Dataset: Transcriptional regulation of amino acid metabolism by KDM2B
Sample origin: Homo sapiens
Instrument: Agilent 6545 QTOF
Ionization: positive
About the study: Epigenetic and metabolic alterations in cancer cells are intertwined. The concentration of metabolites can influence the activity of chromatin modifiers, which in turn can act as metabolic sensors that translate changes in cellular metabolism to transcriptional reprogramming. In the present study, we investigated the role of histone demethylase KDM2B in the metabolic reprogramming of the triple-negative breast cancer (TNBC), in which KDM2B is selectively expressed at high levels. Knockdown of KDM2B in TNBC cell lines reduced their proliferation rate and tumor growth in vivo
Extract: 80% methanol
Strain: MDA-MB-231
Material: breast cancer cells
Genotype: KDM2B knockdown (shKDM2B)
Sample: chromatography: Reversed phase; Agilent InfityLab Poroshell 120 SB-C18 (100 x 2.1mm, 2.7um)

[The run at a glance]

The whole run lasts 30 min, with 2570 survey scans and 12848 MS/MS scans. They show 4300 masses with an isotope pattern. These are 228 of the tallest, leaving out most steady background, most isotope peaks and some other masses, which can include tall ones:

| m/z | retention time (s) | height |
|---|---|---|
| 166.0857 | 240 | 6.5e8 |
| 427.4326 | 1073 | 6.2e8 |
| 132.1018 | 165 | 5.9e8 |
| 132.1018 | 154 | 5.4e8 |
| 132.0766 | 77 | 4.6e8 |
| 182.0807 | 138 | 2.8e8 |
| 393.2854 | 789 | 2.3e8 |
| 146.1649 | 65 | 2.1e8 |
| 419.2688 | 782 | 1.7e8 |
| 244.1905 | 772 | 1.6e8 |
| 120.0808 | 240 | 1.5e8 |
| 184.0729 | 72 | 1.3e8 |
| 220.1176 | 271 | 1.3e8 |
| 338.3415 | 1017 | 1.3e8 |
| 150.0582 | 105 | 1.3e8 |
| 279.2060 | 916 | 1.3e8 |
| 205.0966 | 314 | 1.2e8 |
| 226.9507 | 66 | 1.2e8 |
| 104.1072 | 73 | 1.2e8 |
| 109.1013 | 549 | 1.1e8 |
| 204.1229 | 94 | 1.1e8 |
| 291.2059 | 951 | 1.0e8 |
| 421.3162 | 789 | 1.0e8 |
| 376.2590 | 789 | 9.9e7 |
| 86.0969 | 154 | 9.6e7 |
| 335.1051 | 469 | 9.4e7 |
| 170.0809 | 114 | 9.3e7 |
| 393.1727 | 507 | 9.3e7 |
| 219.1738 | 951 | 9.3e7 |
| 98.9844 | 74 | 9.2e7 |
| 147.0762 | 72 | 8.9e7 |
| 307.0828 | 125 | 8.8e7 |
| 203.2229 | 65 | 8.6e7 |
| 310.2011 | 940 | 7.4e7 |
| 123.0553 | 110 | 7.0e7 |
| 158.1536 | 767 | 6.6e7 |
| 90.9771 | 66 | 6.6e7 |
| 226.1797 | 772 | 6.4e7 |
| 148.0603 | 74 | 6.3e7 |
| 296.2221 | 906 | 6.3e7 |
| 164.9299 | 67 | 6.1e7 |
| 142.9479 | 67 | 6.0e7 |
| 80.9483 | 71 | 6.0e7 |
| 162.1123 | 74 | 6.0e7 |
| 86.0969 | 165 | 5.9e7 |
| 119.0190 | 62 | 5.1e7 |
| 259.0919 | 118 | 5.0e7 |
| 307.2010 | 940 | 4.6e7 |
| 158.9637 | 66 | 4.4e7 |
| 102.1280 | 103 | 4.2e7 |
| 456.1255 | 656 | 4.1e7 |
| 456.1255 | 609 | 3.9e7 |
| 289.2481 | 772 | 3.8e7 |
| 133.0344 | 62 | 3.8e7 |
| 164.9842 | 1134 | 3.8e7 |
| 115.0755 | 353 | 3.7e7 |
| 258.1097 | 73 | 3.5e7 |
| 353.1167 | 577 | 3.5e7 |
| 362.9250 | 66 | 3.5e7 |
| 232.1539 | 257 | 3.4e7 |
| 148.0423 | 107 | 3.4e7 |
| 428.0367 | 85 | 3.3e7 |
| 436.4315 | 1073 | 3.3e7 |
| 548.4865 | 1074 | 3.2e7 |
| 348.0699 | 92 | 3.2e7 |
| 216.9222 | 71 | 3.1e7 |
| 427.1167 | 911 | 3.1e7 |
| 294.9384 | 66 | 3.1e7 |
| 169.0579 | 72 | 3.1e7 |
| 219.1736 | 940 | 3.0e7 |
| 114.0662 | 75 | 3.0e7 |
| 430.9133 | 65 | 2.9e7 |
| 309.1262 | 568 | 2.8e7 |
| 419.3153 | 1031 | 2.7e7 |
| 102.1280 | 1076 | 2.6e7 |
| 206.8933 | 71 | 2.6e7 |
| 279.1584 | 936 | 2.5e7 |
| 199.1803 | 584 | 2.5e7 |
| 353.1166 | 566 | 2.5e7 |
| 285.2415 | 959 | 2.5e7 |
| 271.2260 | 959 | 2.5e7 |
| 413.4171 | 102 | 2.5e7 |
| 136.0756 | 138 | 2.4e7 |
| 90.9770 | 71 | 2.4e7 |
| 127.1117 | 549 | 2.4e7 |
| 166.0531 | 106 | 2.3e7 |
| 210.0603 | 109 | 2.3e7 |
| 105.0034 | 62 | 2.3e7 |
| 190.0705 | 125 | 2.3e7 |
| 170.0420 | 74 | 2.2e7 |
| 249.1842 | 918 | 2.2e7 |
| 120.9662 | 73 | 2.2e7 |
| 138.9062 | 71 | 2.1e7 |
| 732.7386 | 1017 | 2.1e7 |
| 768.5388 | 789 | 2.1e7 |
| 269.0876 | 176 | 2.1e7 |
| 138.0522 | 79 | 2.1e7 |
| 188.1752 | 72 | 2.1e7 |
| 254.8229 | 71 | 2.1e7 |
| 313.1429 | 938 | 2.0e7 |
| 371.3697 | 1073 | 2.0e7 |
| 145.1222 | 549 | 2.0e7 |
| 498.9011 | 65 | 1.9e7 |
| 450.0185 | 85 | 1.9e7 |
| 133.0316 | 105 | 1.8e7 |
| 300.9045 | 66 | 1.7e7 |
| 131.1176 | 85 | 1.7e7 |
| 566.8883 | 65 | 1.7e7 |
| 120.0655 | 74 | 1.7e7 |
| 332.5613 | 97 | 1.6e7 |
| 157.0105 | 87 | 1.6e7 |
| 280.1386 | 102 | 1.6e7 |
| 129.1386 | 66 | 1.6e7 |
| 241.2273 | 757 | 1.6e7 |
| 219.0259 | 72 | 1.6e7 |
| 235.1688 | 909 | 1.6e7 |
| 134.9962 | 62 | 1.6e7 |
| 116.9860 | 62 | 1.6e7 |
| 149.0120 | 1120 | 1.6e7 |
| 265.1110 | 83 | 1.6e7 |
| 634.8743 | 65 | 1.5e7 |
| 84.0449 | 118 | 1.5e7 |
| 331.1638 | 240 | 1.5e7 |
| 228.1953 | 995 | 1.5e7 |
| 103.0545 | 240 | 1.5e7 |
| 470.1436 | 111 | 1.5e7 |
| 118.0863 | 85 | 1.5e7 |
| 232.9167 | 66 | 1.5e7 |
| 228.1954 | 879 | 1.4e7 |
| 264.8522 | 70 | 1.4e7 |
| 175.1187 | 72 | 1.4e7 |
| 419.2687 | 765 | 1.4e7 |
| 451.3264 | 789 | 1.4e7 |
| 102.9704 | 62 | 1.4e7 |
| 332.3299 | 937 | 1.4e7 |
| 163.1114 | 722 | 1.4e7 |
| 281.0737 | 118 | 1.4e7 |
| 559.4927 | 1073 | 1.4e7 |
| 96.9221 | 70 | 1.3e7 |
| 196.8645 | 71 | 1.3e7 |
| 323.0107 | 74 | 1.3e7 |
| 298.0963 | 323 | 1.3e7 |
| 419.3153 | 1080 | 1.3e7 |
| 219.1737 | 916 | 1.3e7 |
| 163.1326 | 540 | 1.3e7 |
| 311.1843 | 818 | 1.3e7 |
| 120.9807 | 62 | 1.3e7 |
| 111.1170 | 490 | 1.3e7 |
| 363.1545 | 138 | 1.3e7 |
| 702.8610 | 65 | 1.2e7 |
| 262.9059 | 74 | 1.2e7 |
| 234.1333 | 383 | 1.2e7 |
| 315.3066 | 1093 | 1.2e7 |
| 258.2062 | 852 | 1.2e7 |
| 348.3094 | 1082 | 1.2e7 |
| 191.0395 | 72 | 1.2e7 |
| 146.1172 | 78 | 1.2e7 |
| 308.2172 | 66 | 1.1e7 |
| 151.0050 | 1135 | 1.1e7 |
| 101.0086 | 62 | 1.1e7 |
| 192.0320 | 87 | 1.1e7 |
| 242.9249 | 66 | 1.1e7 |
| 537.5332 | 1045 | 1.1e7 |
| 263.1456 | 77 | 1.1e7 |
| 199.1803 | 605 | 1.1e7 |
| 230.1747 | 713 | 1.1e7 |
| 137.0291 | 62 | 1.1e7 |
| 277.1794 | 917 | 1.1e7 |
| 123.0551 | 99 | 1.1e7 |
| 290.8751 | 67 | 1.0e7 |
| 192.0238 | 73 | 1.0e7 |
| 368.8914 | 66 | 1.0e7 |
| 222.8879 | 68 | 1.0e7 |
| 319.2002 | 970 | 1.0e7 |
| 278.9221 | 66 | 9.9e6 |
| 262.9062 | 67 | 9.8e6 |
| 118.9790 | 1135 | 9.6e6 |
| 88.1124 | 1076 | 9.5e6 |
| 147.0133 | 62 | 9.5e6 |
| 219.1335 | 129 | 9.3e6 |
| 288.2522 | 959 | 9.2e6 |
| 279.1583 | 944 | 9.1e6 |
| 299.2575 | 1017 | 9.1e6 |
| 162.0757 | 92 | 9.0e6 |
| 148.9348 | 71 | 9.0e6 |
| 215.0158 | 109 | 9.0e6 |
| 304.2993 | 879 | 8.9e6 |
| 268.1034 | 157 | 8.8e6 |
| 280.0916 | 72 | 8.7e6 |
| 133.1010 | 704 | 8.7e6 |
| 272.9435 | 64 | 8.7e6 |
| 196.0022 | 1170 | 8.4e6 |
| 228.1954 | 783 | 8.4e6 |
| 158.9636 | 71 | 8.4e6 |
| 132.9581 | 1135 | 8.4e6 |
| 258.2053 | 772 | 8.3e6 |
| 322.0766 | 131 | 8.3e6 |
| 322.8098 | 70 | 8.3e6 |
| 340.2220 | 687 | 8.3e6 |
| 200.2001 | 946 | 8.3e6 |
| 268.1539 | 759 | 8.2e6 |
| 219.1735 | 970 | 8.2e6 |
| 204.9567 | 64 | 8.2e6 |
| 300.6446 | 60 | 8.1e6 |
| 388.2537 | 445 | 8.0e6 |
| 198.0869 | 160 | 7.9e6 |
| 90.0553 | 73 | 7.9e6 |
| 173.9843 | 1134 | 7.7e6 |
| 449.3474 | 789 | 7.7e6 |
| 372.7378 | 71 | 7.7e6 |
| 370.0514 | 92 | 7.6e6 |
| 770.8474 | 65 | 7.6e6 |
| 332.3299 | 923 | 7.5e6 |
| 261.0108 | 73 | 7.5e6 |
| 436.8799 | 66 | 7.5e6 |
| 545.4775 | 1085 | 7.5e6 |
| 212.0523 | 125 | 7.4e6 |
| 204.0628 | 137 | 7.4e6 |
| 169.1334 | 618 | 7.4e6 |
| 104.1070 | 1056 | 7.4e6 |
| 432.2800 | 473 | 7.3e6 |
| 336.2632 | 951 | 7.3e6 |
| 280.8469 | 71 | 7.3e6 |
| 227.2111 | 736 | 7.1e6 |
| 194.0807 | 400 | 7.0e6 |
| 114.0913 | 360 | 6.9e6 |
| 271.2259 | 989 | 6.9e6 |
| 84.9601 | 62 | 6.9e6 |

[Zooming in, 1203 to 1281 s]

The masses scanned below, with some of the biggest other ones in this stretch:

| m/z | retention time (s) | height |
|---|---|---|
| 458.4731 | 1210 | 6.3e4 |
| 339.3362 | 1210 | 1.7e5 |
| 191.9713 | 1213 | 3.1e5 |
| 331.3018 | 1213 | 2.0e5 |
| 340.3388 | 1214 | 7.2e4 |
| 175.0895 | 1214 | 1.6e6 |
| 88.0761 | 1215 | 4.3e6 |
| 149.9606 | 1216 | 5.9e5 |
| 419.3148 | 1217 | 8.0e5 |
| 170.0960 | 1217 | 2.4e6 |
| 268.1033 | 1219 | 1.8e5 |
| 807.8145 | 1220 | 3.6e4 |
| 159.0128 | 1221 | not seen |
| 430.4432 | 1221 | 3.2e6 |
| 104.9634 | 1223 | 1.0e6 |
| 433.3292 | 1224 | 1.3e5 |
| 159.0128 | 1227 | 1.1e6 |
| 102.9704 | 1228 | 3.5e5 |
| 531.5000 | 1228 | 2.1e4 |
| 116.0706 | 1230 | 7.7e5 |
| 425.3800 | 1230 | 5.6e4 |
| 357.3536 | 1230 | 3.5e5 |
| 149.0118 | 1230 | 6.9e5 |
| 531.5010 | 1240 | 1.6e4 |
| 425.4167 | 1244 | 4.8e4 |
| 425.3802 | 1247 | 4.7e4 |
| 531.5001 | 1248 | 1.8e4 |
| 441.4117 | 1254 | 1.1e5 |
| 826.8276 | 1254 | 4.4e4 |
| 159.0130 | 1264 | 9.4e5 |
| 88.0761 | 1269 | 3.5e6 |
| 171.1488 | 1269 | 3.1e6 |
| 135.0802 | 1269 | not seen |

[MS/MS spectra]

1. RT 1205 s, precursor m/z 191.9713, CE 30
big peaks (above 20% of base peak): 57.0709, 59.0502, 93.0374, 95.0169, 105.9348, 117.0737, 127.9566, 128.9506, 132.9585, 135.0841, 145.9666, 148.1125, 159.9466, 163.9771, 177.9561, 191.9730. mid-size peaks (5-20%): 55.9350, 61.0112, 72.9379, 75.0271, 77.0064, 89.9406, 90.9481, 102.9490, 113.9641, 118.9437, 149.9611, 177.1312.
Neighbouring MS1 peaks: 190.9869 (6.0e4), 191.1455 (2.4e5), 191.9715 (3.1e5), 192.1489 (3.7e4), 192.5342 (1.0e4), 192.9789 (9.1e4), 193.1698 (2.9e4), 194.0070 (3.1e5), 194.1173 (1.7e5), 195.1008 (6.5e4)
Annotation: Likely inorganic or metal-containing ion. (p = 0.80)

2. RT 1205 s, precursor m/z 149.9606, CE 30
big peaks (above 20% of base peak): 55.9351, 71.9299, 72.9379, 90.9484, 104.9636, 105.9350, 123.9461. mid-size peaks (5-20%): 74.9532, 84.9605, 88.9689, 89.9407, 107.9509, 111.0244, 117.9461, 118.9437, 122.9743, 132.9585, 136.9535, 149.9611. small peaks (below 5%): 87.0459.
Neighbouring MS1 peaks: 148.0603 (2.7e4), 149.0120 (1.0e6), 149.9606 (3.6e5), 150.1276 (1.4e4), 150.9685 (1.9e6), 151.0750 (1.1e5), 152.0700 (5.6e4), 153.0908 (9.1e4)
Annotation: Likely inorganic or metal-containing ion. (p = 0.80)

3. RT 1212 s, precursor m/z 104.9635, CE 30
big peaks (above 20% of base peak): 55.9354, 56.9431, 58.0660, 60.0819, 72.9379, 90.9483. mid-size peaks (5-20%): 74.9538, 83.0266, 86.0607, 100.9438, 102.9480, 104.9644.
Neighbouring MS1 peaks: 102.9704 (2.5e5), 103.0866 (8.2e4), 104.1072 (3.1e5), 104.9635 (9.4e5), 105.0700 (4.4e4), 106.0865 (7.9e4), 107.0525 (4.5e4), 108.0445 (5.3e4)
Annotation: Likely iron adduct ion: FeCH5O2+. (p = 0.97)

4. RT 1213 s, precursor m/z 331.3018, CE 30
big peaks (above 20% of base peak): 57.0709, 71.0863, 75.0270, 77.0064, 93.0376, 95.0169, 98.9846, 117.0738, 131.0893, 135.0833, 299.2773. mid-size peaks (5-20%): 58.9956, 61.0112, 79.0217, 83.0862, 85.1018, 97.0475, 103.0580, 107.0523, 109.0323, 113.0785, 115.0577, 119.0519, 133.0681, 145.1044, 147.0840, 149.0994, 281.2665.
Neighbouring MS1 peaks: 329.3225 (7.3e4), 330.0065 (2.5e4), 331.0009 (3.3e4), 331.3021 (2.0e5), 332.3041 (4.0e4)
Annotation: Neutral losses: CH4O to 299.2773. Small ions: 85.1018 C6H13+, 83.0862 C6H11+, 71.0863 C5H11+.

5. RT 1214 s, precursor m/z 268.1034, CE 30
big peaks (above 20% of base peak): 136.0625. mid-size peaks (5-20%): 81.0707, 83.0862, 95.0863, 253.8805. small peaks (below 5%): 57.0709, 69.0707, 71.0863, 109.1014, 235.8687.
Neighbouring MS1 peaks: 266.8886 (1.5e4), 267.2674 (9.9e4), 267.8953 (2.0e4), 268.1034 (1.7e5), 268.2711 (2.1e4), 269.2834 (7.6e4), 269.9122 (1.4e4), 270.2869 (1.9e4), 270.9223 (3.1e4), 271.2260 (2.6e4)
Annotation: Tentatively Adenosine, Nc1ncnc2c1ncn2C1OC(CO)C(O)C1O (C10H13N5O4, [M+H]+). (p = 0.53). Class: Purine nucleosides.
Peak formulas, by exact mass: 57.0709 C4H9+; 69.0707 C5H9+; 71.0863 C5H11+; 81.0707 C6H9+; 83.0862 C6H11+; 95.0863 C7H11+; 136.0625 C5H6N5+
Structure candidates for C10H13N5O4 [M+H]+, most likely first: Adenosine, Nc1ncnc2c1ncn2C1OC(CO)C(O)C1O 0.53; none of these 0.47

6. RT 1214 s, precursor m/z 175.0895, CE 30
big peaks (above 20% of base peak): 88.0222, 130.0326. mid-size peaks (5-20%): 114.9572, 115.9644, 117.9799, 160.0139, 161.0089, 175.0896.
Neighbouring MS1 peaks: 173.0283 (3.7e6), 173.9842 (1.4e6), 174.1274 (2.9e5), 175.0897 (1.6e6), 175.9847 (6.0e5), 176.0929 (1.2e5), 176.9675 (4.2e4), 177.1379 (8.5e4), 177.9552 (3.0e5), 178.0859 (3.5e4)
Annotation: C7H15N2OS+; most likely C7H14N2OS as [M+H]+. No structure assigned. (p = 0.89).
Peak formulas, by exact mass: 88.0222 C3H6NS+; 130.0326 C5H8NOS+; 175.0896 precursor
Structure candidates for C7H14N2OS [M+H]+, most likely first: N,N-dimethylmorpholine-4-carbothioamide, CN(C)C(=S)N1CCOCC1 0.36; none of these 0.64

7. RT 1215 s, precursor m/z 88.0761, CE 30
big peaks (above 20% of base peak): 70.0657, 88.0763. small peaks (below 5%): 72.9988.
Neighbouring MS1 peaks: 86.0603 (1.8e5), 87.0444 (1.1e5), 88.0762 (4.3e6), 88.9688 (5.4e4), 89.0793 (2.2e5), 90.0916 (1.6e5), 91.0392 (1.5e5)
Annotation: Composition C4H10NO+; not identified further. (p = 0.92).
Peak formulas, by exact mass: 70.0657 C4H8N+; 88.0763 precursor
Structure candidates, most likely first: Diethanolamine, OCCNCCO as [M+H-H2O]+ 0.28; 1,2-dimethylaziridin-2-ol, CN1CC1(C)O as [M+H]+ 0.05; 2-(1-Aziridinyl)ethanol, OCCN1CC1 as [M+H]+ 0.04; none of these 0.63

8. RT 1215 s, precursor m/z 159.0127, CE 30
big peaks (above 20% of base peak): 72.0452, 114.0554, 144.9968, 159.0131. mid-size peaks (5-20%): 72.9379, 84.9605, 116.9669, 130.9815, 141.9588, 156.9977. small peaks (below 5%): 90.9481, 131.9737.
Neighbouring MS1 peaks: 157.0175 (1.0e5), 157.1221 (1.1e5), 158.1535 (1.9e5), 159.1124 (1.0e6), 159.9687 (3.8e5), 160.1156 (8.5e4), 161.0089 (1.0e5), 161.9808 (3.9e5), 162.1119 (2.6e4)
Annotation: Likely inorganic or metal-containing ion. This scan alone may not settle the call. (p = 0.78)

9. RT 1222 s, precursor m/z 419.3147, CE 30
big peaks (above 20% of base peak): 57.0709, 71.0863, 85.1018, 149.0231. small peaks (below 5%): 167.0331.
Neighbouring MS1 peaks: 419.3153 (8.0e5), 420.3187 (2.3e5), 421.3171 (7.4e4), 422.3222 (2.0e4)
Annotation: Small ions: 85.1018 C6H13+, 71.0863 C5H11+.

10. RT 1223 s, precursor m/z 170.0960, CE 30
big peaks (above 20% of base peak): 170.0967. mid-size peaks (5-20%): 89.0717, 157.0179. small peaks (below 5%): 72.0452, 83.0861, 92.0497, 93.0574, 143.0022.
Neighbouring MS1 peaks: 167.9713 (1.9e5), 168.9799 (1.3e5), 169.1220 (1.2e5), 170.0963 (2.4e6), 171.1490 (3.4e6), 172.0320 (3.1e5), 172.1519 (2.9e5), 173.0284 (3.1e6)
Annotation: Composition C12H12N+; not identified further.

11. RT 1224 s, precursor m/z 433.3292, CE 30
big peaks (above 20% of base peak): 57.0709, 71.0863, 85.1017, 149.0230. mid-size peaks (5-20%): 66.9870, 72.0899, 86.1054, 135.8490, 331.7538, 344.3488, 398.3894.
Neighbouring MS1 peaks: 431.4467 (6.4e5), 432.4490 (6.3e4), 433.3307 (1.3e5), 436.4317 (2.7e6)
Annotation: Small ions: 85.1017 C6H13+, 71.0863 C5H11+.

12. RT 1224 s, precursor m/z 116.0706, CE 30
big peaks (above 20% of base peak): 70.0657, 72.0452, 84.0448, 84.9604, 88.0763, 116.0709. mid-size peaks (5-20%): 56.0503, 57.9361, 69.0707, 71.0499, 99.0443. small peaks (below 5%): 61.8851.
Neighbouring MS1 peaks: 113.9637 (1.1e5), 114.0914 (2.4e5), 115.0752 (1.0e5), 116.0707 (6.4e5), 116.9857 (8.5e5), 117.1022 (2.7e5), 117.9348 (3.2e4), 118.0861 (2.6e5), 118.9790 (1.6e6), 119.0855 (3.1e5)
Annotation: C5H10NO2+; most likely C5H9NO2 as [M+H]+. No structure assigned. (p = 0.77).
Peak formulas, by exact mass: 56.0503 C3H6N+; 70.0657 C4H8N+; 71.0499 C4H7O+; 72.0452 C3H6NO+; 84.0448 C4H6NO+; 88.0763 C4H10NO+; 99.0443 C5H7O2+; 116.0709 precursor

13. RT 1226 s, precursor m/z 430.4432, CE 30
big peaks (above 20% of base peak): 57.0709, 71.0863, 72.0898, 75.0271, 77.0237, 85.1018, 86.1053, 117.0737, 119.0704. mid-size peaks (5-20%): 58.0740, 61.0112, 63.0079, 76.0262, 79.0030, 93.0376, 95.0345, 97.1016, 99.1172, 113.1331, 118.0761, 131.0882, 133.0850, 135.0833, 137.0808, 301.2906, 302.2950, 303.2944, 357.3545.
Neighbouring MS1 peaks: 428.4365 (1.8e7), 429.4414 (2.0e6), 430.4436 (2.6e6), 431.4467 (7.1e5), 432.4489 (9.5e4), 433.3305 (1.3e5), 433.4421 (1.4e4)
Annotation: Small ions: 119.0704 C5H11O3+, 113.1331 C8H17+, 99.1172 C7H15+, 97.1016 C7H13+, 85.1018 C6H13+, 77.0237 C2H5O3+, 71.0863 C5H11+.

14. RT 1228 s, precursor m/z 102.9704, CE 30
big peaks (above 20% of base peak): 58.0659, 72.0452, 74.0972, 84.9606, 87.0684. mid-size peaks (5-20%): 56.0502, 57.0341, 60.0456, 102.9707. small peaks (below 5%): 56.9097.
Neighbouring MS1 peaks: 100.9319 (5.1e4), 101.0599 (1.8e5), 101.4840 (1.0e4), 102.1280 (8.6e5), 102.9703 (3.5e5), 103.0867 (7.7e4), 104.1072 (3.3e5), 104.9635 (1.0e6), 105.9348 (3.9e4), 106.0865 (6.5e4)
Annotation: Neutral losses: H2O to 84.9606.

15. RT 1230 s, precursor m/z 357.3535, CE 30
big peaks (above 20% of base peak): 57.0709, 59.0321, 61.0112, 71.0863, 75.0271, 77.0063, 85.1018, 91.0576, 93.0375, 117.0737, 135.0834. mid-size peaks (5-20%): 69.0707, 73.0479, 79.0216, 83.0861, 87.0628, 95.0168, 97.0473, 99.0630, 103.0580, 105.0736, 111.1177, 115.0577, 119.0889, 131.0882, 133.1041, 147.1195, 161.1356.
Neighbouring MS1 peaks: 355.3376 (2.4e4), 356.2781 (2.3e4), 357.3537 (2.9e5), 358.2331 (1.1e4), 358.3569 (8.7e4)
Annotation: Small ions: 111.1177 C8H15+, 85.1018 C6H13+, 83.0861 C6H11+, 71.0863 C5H11+.

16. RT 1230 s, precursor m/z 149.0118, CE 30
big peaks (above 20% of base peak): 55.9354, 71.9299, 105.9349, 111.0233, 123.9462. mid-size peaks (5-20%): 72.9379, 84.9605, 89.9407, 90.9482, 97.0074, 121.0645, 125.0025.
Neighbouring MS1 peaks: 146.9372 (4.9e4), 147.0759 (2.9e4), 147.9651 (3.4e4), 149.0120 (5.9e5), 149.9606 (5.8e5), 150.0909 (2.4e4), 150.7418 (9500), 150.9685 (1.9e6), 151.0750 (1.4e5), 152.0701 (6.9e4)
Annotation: Likely inorganic or metal-containing ion. (p = 0.80)

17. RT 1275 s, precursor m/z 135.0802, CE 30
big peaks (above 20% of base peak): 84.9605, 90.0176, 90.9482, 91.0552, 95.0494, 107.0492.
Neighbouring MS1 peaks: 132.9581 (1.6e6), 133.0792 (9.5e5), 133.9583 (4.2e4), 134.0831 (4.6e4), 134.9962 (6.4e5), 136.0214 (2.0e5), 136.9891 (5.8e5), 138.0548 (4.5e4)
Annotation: Composition C9H11O+; not identified further. (p = 1.00).
Peak formulas, by exact mass: 91.0552 C7H7+; 95.0494 C6H7O+; 107.0492 C7H7O+

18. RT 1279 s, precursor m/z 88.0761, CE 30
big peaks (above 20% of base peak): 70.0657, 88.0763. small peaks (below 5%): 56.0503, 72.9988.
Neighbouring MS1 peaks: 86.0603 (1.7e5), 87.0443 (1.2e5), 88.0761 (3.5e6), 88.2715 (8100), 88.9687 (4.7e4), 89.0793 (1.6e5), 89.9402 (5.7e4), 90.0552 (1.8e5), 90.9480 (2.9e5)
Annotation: Composition C4H10NO+; not identified further. (p = 0.92).
Peak formulas, by exact mass: 56.0503 C3H6N+; 70.0657 C4H8N+; 88.0763 precursor
Structure candidates, most likely first: Diethanolamine, OCCNCCO as [M+H-H2O]+ 0.28; 1,2-dimethylaziridin-2-ol, CN1CC1(C)O as [M+H]+ 0.05; 2-(1-Aziridinyl)ethanol, OCCN1CC1 as [M+H]+ 0.04; none of these 0.63

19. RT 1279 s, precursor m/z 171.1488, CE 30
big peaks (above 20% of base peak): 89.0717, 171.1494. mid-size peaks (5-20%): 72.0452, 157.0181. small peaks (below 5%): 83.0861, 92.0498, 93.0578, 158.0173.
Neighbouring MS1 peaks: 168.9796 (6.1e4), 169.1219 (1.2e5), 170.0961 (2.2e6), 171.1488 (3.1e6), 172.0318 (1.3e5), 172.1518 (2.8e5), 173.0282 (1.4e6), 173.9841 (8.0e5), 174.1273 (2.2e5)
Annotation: Tentatively 3-Cyclohexyl-1,1-dimethylurea, CN(C)C(=O)NC1CCCCC1 (C9H18N2O, [M+H]+). (p = 0.64).
Peak formulas, by exact mass: 72.0452 C3H6NO+; 83.0861 C6H11+; 89.0717 C3H9N2O+; 92.0498 C6H6N+; 171.1494 precursor
Structure candidates for C9H18N2O [M+H]+, most likely first: 3-Cyclohexyl-1,1-dimethylurea, CN(C)C(=O)NC1CCCCC1 0.64; none of these 0.36

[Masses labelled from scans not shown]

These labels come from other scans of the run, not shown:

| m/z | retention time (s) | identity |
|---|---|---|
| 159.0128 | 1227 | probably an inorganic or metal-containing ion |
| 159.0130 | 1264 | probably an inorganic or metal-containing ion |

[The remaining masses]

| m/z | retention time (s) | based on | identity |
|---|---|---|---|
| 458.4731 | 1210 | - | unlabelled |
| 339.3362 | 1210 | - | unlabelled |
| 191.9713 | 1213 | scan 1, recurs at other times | probably an inorganic or metal-containing ion (perhaps background, or a peak's tail) |
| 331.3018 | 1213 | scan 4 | unlabelled |
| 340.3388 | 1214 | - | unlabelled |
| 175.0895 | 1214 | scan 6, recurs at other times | probably C7H14N2OS [M+H]+ (perhaps background, or a peak's tail) |
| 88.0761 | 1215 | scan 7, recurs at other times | C4H10NO+ (perhaps background, or a peak's tail) |
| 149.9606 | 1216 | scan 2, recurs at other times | probably an inorganic or metal-containing ion (perhaps background, or a peak's tail) |
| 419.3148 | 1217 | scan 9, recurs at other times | unlabelled (perhaps background, or a peak's tail) |
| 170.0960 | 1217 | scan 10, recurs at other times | probably C12H12N+ (perhaps background, or a peak's tail) |
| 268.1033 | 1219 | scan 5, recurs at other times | tentatively Adenosine, C10H13N5O4 [M+H]+ (perhaps background, or a peak's tail) |
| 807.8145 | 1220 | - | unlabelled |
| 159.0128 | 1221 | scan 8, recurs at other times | probably an inorganic or metal-containing ion (not in the survey scan, so doubtful) (perhaps background, or a peak's tail) |
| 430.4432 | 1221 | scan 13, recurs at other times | unlabelled (perhaps background, or a peak's tail) |
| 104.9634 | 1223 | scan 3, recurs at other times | probably an iron adduct ion (perhaps background, or a peak's tail) |
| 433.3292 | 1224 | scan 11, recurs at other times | unlabelled (perhaps background, or a peak's tail) |
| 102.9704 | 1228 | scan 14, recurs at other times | unlabelled (perhaps background, or a peak's tail) |
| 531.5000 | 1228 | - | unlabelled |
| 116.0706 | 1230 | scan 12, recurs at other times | probably C5H9NO2 [M+H]+ (perhaps background, or a peak's tail) |
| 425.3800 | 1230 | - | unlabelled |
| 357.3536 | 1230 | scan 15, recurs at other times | unlabelled (perhaps background, or a peak's tail) |
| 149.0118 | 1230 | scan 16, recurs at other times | probably an inorganic or metal-containing ion (perhaps background, or a peak's tail) |
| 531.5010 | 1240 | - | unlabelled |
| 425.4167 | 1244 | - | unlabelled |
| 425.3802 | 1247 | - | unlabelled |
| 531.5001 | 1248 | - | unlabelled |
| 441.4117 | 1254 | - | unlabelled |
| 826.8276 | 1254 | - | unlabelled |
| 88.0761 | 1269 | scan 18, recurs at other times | C4H10NO+ (perhaps background, or a peak's tail) |
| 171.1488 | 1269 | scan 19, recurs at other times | tentatively 3-Cyclohexyl-1,1-dimethylurea, C9H18N2O [M+H]+ (perhaps background, or a peak's tail) |
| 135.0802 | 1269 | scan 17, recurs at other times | C9H11O+ (not in the survey scan, so doubtful) (perhaps background, or a peak's tail) |